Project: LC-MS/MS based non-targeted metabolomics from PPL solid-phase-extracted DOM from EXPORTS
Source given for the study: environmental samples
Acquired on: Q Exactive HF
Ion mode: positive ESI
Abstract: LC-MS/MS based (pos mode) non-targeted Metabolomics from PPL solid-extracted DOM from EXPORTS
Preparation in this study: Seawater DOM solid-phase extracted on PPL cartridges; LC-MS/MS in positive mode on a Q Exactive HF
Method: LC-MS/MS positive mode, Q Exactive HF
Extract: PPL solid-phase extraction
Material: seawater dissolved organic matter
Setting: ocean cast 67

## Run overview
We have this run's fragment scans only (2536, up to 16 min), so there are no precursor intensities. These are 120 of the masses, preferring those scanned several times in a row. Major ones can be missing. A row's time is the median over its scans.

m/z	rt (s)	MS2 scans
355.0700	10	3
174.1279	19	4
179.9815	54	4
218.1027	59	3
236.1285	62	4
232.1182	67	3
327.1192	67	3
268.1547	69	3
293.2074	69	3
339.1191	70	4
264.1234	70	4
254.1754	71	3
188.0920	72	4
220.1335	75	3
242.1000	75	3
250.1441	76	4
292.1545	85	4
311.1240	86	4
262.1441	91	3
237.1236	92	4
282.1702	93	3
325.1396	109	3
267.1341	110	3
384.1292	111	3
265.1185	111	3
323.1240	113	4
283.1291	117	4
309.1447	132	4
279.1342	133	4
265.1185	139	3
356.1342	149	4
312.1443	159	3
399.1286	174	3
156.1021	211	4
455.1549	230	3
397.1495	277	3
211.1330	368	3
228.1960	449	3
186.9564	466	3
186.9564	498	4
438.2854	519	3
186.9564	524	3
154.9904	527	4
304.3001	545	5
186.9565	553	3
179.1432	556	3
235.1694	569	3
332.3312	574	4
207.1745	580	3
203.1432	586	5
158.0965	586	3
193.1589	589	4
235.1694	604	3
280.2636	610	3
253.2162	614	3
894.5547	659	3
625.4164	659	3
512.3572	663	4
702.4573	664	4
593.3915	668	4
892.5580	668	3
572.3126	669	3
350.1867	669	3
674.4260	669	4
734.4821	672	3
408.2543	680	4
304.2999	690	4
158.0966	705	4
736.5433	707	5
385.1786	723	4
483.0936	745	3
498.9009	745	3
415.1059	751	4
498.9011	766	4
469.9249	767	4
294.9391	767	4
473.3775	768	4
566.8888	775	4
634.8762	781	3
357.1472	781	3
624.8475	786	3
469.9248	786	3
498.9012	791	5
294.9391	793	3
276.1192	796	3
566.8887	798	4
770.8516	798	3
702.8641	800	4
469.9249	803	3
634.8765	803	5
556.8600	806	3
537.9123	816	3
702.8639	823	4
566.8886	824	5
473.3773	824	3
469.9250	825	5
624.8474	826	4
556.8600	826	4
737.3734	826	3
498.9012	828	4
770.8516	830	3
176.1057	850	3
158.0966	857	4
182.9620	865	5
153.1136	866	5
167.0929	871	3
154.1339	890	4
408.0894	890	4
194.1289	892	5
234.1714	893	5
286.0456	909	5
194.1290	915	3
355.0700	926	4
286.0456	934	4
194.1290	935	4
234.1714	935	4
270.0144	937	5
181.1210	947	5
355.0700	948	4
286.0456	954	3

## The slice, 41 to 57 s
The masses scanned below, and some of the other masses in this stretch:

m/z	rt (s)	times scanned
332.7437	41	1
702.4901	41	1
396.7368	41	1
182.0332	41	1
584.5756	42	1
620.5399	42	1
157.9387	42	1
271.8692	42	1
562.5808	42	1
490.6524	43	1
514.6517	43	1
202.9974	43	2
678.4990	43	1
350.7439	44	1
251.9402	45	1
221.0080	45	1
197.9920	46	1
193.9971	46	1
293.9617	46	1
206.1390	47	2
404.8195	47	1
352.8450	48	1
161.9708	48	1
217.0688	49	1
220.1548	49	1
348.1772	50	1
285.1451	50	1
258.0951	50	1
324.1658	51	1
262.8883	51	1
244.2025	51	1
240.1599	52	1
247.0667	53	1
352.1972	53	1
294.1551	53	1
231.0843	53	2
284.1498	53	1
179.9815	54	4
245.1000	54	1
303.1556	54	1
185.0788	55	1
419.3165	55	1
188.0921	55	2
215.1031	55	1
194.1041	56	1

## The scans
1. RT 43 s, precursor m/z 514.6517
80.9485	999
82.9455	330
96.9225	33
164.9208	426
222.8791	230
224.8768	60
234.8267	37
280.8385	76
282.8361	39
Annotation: Likely inorganic or metal-containing ion.

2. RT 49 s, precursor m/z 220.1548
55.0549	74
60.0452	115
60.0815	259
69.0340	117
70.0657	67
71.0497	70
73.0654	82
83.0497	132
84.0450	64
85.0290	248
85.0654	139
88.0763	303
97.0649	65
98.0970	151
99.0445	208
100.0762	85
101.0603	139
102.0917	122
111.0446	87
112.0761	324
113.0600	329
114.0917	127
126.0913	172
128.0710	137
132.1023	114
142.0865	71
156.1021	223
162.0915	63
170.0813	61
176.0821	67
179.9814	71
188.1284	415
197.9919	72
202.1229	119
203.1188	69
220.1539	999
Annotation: Likely formula C10H21NO4 ([M+H]+, ion C10H22NO4+).
Annotated peaks:
220.1539 precursor
188.1284 C9H18NO3+ loss of CH4O
156.1021 C8H14NO2+
142.0865 C7H12NO2+
132.1023 C6H14NO2+ loss of C4H8O2
126.0913 C7H12NO+
114.0917 C6H12NO+
113.0600 C6H9O2+
112.0761 C6H10NO+
111.0446 C6H7O2+
102.0917 C5H12NO+
101.0603 C5H9O2+
100.0762 C5H10NO+
99.0445 C5H7O2+
98.0970 C6H12N+
97.0649 C6H9O+
88.0763 C4H10NO+
85.0654 C5H9O+
85.0290 C4H5O2+
84.0450 C4H6NO+
83.0497 C5H7O+
73.0654 C4H9O+
71.0497 C4H7O+
70.0657 C4H8N+
69.0340 C4H5O+
60.0815 C3H10N+
60.0452 C2H6NO+
55.0549 C4H7+

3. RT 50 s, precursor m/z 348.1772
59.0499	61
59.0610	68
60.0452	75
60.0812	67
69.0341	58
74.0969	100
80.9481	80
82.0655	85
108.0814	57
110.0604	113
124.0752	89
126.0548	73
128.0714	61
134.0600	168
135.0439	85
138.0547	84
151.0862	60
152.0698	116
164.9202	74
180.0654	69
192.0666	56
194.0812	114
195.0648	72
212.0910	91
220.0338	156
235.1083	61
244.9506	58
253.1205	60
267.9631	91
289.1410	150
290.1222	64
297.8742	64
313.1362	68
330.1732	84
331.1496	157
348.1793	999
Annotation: Tentative composition C14H26N3O7+. A better scan would help confirm this.
Annotated peaks:
348.1793 precursor
289.1410 C12H21N2O6+ loss of C2H5NO
235.1083 C12H15N2O3+
220.0338 C6H8N2O7+•
180.0654 C9H10NO3+
151.0862 C8H11N2O+
138.0547 C7H8NO2+
135.0439 C8H7O2+
134.0600 C8H8NO+
128.0714 C6H10NO2+
126.0548 C6H8NO2+
124.0752 C7H10NO+
110.0604 C6H8NO+
108.0814 C7H10N+
82.0655 C5H8N+
74.0969 C4H12N+
69.0341 C4H5O+
60.0812 C3H10N+
60.0452 C2H6NO+
59.0610 C2H7N2+
59.0499 C3H7O+

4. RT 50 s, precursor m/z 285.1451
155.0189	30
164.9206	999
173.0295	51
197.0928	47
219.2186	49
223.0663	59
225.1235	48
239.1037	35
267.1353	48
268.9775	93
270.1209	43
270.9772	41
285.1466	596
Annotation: Tentative composition C13H21N2O5+. A better scan would help confirm this. Some main peaks are unassigned, so the spectrum may be mixed.

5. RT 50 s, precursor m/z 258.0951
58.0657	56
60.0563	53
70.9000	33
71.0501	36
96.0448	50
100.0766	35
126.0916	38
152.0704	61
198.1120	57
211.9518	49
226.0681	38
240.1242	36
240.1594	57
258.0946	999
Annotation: Likely formula C9H17NO6 ([M+Na]+, ion C9H17NNaO6+). This ion alone may not settle the call.
Annotated peaks:
258.0946 precursor
152.0704 C8H10NO2+
126.0916 C7H12NO+
100.0766 C5H10NO+
96.0448 C5H6NO+
71.0501 C4H7O+
58.0657 C3H8N+

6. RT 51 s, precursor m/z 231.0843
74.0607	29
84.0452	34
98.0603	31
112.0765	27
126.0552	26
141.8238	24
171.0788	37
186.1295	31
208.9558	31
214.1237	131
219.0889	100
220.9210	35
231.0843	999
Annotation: Low-mass fragments fit 126.0552 C6H8NO2+, 112.0765 C6H10NO+, 98.0603 C5H8NO+, 84.0452 C4H6NO+, 74.0607 C3H8NO+.

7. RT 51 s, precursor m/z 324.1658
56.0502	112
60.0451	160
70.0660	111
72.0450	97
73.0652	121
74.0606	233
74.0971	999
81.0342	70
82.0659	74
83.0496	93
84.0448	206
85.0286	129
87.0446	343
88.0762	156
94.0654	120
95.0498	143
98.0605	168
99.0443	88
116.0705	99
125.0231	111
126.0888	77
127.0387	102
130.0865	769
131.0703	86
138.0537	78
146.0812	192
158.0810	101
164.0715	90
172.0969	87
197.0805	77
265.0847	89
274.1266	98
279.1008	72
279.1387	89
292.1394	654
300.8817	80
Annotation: Likely formula C13H25NO8 ([M+H]+, ion C13H26NO8+).
Annotated peaks:
292.1394 C12H22NO7+ loss of CH4O
172.0969 C8H14NO3+
164.0715 C9H10NO2+
158.0810 C7H12NO3+
146.0812 C6H12NO3+
131.0703 C6H11O3+
130.0865 C6H12NO2+
127.0387 C6H7O3+
125.0231 C6H5O3+
116.0705 C5H10NO2+
99.0443 C5H7O2+
98.0605 C5H8NO+
95.0498 C6H7O+
94.0654 C6H8N+
88.0762 C4H10NO+
87.0446 C4H7O2+
85.0286 C4H5O2+
84.0448 C4H6NO+
83.0496 C5H7O+
82.0659 C5H8N+
81.0342 C5H5O+
74.0971 C4H12N+
74.0606 C3H8NO+
73.0652 C4H9O+
72.0450 C3H6NO+
70.0660 C4H8N+
60.0451 C2H6NO+
56.0502 C3H6N+

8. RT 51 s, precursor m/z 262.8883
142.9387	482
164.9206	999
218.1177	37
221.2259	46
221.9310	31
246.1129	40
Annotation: Likely inorganic or metal-containing ion.

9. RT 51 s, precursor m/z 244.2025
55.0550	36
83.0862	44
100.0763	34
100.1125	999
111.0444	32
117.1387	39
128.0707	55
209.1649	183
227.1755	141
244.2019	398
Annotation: [M+H]+ of C12H25N3O2; best candidate, uncertain: N'-(6-aminohexyl)hexanediamide, NCCCCCCNC(=O)CCCCC(N)=O.
Annotated peaks:
244.2019 precursor
227.1755 C12H23N2O2+ loss of NH3
209.1649 C12H21N2O+ loss of H2O + NH3
128.0707 C6H10NO2+
100.1125 C6H14N+
83.0862 C6H11+
Ranked candidates for C12H25N3O2 [M+H]+:
52% N'-(6-aminohexyl)hexanediamide, NCCCCCCNC(=O)CCCCC(N)=O
48% not listed

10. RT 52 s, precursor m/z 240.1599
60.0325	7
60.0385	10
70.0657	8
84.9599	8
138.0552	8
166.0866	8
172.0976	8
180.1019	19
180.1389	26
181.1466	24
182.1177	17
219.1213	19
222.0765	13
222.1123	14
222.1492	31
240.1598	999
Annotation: Likely formula C13H21NO3 ([M+H]+, ion C13H22NO3+).
Annotated peaks:
240.1598 precursor
222.1492 C13H20NO2+ loss of H2O
182.1177 C10H16NO2+ loss of C3H6O
180.1389 C11H18NO+ loss of C2H4O2
180.1019 C10H14NO2+ loss of C3H8O
172.0976 C8H14NO3+ loss of C5H8
166.0866 C9H12NO2+ loss of C4H10O
138.0552 C7H8NO2+
70.0657 C4H8N+

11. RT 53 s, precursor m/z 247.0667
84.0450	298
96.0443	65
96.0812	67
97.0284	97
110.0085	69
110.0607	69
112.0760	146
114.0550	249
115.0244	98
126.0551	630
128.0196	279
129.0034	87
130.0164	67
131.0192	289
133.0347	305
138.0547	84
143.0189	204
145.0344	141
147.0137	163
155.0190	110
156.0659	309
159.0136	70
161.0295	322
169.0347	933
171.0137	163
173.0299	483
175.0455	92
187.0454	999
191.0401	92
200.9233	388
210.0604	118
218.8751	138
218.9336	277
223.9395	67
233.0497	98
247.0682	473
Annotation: Losses from the precursor: C2H4O2 to 187.0454.

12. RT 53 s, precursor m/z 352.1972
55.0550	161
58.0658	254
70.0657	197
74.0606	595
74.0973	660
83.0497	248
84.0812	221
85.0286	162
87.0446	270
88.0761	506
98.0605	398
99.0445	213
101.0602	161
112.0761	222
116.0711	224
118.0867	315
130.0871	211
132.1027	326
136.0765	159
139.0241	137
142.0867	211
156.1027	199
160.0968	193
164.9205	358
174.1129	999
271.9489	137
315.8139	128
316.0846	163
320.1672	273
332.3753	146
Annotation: Likely formula C15H29NO8 ([M+H]+, ion C15H30NO8+). A better scan would help confirm this.
Annotated peaks:
174.1129 C8H16NO3+
160.0968 C7H14NO3+
156.1027 C8H14NO2+
142.0867 C7H12NO2+
139.0241 C3H7O6+
136.0765 C8H10NO+
132.1027 C6H14NO2+
130.0871 C6H12NO2+
118.0867 C5H12NO2+
116.0711 C5H10NO2+
112.0761 C6H10NO+
101.0602 C5H9O2+
99.0445 C5H7O2+
98.0605 C5H8NO+
88.0761 C4H10NO+
87.0446 C4H7O2+
85.0286 C4H5O2+
84.0812 C5H10N+
83.0497 C5H7O+
74.0973 C4H12N+
74.0606 C3H8NO+
70.0657 C4H8N+
58.0658 C3H8N+
55.0550 C4H7+

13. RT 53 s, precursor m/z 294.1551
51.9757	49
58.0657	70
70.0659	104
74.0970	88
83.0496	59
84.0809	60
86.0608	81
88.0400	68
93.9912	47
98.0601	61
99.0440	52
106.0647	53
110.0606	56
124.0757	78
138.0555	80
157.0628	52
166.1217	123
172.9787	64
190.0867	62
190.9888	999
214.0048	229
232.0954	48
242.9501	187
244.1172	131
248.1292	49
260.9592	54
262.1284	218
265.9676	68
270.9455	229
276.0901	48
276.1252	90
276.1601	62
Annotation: Tentative composition C12H24NO7+. The call may need more than this one scan.

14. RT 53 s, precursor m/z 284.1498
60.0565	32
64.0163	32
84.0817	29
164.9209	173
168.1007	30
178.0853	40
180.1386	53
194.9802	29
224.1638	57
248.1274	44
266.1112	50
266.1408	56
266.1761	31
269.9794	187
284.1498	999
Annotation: Tentative composition C14H22NO5+. A better scan would help confirm this.

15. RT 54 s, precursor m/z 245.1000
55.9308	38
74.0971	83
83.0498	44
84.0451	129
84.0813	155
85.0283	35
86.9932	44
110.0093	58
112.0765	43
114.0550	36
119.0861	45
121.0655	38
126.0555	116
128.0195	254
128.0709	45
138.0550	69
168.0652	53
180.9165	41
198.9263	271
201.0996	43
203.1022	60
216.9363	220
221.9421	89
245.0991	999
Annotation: Low-mass fragments fit 138.0550 C7H8NO2+, 128.0709 C6H10NO2+, 126.0555 C6H8NO2+, 121.0655 C8H9O+, 119.0861 C9H11+, 114.0550 C5H8NO2+, 112.0765 C6H10NO+, 85.0283 C4H5O2+, 84.0813 C5H10N+, 84.0451 C4H6NO+, 83.0498 C5H7O+, 74.0971 C4H12N+.

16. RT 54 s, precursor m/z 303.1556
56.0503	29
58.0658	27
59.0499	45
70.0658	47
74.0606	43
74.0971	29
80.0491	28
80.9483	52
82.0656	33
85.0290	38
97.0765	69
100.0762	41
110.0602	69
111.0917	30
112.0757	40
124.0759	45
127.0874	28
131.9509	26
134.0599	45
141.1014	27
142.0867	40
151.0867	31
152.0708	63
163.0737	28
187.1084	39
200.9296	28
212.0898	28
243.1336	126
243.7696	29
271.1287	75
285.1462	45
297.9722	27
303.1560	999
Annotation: Likely formula C13H22N2O6 ([M+H]+, ion C13H23N2O6+).
Annotated peaks:
303.1560 precursor
285.1462 C13H21N2O5+ loss of H2O
187.1084 C8H15N2O3+
152.0708 C8H10NO2+
151.0867 C8H11N2O+
142.0867 C7H12NO2+
134.0599 C8H8NO+
127.0874 C6H11N2O+
124.0759 C7H10NO+
112.0757 C6H10NO+
111.0917 C6H11N2+
110.0602 C6H8NO+
100.0762 C5H10NO+
97.0765 C5H9N2+
85.0290 C4H5O2+
82.0656 C5H8N+
80.0491 C5H6N+
74.0971 C4H12N+
74.0606 C3H8NO+
70.0658 C4H8N+
59.0499 C3H7O+
58.0658 C3H8N+
56.0503 C3H6N+

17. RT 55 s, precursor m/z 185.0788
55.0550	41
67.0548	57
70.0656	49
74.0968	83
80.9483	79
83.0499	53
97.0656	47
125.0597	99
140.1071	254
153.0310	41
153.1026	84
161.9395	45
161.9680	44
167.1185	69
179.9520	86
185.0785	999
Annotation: Unknown.

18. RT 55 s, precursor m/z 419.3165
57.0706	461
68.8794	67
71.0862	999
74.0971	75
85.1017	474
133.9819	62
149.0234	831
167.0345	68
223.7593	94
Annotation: Likely formula C26H42O4 ([M+H]+, ion C26H43O4+). Likely class: Benzene and substituted derivatives.
Annotated peaks:
167.0345 C8H7O4+
149.0234 C8H5O3+
85.1017 C6H13+
71.0862 C5H11+
57.0706 C4H9+

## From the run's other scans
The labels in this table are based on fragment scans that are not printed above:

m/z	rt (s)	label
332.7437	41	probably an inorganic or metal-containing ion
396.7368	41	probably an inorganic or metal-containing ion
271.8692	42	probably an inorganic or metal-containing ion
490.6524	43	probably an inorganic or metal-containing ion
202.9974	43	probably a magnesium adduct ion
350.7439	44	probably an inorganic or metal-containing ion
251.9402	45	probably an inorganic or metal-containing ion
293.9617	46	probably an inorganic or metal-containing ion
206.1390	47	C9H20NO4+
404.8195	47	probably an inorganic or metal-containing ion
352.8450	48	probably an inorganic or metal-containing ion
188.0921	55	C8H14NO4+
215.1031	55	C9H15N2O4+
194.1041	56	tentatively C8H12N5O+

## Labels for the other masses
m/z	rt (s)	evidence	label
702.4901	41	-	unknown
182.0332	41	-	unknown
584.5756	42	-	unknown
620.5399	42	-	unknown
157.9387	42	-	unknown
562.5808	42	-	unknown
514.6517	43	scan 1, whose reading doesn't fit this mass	unknown
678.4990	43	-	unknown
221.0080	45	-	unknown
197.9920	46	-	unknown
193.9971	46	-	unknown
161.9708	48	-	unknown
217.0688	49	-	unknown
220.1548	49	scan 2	probably C10H21NO4 [M+H]+
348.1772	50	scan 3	tentatively C14H26N3O7+
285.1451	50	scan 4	tentatively C13H21N2O5+ (the spectrum may be mixed)
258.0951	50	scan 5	probably C9H17NO6 [M+Na]+
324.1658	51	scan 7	probably C13H25NO8 [M+H]+
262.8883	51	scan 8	probably an inorganic or metal-containing ion
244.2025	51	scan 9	tentatively N'-(6-aminohexyl)hexanediamide, C12H25N3O2 [M+H]+, usually a lab contaminant
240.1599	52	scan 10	probably C13H21NO3 [M+H]+
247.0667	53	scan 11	unknown
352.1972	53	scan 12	probably C15H29NO8 [M+H]+
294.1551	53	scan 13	tentatively C12H24NO7+
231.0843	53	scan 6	unknown
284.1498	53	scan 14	tentatively C14H22NO5+
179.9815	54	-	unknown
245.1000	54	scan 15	unknown
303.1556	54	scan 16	probably C13H22N2O6 [M+H]+
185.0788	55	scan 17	unknown
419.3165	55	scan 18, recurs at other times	probably C26H42O4 [M+H]+ (perhaps background, or a peak's tail)